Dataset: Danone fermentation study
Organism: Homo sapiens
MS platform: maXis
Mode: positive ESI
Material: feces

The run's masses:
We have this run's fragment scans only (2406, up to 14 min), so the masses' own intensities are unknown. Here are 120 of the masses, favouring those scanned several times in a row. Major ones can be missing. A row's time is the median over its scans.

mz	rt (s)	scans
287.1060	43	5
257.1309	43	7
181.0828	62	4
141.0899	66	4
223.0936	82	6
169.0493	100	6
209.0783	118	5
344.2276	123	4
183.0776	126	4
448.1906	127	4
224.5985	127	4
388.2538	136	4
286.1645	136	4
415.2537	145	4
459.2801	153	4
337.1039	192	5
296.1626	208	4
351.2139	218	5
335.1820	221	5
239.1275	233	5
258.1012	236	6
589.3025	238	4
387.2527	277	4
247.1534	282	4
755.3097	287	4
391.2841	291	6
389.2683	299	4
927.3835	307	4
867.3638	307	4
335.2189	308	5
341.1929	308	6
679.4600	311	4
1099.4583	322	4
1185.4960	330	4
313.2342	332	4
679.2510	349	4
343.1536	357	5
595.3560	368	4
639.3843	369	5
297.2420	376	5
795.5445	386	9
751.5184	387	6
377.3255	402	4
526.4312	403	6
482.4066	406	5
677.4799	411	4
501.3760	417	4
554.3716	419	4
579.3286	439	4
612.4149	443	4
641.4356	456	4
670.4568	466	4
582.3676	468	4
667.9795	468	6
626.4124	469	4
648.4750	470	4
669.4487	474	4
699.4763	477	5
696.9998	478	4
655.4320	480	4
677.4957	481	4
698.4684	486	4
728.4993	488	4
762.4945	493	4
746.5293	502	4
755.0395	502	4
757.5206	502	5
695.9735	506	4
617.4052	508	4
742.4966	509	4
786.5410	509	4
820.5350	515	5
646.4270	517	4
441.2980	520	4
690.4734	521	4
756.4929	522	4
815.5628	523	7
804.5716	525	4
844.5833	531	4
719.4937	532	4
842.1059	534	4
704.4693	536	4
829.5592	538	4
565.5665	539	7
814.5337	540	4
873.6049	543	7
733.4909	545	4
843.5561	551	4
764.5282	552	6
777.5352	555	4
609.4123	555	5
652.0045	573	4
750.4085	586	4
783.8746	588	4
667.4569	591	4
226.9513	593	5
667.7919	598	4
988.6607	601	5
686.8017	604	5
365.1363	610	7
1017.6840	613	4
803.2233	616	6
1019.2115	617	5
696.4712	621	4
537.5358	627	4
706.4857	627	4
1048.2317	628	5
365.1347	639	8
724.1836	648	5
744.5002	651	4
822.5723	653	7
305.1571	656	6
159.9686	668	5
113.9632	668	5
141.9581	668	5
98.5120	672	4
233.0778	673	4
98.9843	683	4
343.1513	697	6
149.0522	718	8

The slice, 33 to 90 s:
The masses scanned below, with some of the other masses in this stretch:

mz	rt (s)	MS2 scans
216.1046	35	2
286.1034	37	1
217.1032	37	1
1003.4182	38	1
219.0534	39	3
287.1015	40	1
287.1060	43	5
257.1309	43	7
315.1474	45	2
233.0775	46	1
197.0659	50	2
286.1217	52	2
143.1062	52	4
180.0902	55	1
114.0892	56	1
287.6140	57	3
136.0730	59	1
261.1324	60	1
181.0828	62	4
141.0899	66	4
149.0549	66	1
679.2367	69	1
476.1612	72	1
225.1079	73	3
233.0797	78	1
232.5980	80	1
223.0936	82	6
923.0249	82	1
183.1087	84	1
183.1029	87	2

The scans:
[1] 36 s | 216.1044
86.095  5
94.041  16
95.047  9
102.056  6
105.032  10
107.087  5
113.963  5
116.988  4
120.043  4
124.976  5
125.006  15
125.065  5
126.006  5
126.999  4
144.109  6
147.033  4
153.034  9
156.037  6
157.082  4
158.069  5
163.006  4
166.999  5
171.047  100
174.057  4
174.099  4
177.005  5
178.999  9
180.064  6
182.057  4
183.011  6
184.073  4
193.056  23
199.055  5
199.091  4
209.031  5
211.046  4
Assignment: Best ion formula, uncertain: C10H18NO2S+. A better scan would help confirm this. Estimated probability 0.78.
Peak formulas, by exact mass: 86.095 C5H12N+ | 94.041 C6H6O+• | 120.043 C7H6NO+ | 171.047 C8H11O2S+ loss of C2H7N | 174.057 C7H12NO2S+ loss of C3H6

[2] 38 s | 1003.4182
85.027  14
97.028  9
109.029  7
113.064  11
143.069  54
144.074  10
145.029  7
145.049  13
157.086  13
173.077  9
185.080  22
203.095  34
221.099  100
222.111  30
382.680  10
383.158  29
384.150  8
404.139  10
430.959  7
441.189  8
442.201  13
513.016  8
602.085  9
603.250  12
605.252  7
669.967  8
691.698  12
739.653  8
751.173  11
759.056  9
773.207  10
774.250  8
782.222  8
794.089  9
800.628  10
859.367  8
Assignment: By mass alone: 157.086 C8H13O3+, 97.028 C5H5O2+. No confident formula. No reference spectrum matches.

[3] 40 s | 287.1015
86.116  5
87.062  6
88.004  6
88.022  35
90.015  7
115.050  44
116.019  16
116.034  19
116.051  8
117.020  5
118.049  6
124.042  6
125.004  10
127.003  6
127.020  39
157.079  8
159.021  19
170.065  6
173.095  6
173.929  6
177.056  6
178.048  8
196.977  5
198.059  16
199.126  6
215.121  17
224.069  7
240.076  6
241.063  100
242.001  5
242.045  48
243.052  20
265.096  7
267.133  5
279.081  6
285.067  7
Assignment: By mass alone: 127.003 C5H3O4+, 118.049 C4H8NO3+, 116.034 C4H6NO3+, 115.050 C4H7N2O2+. No confident formula. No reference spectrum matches.

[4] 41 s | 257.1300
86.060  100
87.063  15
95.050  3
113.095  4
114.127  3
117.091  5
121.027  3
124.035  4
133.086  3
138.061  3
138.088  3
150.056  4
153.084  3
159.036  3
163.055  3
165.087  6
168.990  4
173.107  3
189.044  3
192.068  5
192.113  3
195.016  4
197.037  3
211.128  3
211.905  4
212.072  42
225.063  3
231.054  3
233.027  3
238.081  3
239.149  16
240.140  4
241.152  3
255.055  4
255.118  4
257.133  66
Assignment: Mass differences fit C2H7N to 212.072. By mass alone: 86.060 C4H8NO+. No confident formula. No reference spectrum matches.

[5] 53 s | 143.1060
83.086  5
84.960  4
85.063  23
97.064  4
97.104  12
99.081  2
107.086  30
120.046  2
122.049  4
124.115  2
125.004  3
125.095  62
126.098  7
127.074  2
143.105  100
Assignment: C8H15O2+; most likely C8H14O2 as [M+H]+. No structure assigned. A better scan would help confirm this. Estimated probability 0.74.
Peak formulas, by exact mass: 85.063 C5H9O+ loss of C3H6O | 97.064 C6H9O+ loss of C2H6O | 107.086 C8H11+ loss of 2 H2O | 125.095 C8H13O+ loss of H2O | 143.105 C8H15O2+ precursor

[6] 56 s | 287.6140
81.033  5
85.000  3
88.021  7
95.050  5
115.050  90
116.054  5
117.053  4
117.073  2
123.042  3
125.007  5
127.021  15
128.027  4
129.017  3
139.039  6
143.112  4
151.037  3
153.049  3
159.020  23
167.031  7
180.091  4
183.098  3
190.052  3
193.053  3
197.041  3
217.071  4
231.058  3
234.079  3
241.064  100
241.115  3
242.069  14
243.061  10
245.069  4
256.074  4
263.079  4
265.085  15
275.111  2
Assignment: No confident formula. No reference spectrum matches.

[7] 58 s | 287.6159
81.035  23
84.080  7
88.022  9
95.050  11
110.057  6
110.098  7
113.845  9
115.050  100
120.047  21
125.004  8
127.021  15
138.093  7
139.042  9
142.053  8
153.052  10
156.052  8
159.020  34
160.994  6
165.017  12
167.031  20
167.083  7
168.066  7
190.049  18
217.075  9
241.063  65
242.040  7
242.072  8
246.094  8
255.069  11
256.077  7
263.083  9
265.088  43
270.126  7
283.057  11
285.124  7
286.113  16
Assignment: By mass alone: 84.080 C5H10N+. No confident formula. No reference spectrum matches.

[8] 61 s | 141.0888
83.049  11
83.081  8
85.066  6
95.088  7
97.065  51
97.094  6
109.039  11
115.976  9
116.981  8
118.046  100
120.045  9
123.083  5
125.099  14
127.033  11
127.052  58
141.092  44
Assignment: By mass alone: 97.065 C6H9O+, 83.049 C5H7O+. No confident formula. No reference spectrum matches.

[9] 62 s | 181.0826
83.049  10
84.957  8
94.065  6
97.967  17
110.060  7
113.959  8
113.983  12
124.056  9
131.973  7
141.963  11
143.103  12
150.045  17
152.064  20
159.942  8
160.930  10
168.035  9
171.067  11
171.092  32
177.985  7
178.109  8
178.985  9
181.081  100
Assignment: Likely inorganic or metal-containing ion. A better scan would help confirm this. Estimated probability 0.60.

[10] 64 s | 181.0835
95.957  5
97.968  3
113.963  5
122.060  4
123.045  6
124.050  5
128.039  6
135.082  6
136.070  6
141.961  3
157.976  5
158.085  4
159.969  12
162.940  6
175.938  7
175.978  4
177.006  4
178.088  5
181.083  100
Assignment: Likely inorganic or metal-containing ion. A better scan would help confirm this. Estimated probability 0.78.

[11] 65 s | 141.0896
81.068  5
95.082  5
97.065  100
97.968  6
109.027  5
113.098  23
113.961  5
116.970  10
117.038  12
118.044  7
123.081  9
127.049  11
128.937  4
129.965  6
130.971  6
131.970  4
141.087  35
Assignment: By mass alone: 97.065 C6H9O+. No confident formula. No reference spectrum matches.

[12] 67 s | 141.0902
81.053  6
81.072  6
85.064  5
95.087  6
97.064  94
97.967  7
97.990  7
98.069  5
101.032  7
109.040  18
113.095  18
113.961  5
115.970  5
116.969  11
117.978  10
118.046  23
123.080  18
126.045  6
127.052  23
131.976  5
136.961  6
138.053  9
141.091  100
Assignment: The ion is C8H13O2+. A better scan would help confirm this. Estimated probability 0.93.
Peak formulas, by exact mass: 85.064 C5H9O+ loss of C3H4O | 97.064 C6H9O+ loss of C2H4O | 113.095 C7H13O+ loss of CO | 123.080 C8H11O+ loss of H2O | 141.091 C8H13O2+ precursor

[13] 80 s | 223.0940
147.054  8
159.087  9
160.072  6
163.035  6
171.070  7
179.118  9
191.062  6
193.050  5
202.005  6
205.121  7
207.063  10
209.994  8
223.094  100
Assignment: Best ion formula, uncertain: C10H16NaO4+. A better scan would help confirm this.

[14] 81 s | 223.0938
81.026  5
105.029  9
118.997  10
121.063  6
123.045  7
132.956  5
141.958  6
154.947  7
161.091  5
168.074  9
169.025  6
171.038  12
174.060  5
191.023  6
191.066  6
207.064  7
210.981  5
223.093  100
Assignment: Best ion formula, uncertain: C10H16NaO4+. A better scan would help confirm this.

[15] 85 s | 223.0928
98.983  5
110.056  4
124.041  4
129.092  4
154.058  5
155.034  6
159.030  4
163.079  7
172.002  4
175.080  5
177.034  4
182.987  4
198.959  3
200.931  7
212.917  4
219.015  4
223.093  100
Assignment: Best ion formula, uncertain: C10H16NaO4+. A better scan would help confirm this.

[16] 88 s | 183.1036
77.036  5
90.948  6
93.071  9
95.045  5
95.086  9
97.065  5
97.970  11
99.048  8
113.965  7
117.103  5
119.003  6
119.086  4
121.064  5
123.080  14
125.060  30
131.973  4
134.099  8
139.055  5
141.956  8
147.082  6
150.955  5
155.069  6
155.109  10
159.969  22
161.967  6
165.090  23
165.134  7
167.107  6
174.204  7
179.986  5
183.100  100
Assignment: Mass differences fit CO to 155.109, 2 H2O to 147.082. By mass alone: 95.086 C7H11+. No confident formula. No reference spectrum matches.

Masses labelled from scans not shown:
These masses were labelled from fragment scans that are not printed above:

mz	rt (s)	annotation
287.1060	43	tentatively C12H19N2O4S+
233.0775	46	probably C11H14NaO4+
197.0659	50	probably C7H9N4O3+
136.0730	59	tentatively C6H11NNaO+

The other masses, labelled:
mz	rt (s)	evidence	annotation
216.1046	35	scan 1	tentatively C10H18NO2S+
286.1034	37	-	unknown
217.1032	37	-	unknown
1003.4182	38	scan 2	unknown
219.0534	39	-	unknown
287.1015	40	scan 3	unknown
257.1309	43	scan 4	unknown
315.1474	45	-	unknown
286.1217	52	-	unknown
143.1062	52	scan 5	probably C8H14O2 [M+H]+
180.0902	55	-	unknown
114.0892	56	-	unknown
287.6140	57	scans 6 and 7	unknown
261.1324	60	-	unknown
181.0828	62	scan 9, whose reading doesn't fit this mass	unknown
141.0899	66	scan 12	probably C8H13O2+
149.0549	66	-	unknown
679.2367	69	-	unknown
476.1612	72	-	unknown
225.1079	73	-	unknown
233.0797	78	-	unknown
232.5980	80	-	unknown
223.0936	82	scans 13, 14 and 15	tentatively C10H16NaO4+
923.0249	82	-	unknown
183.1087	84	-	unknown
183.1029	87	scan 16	unknown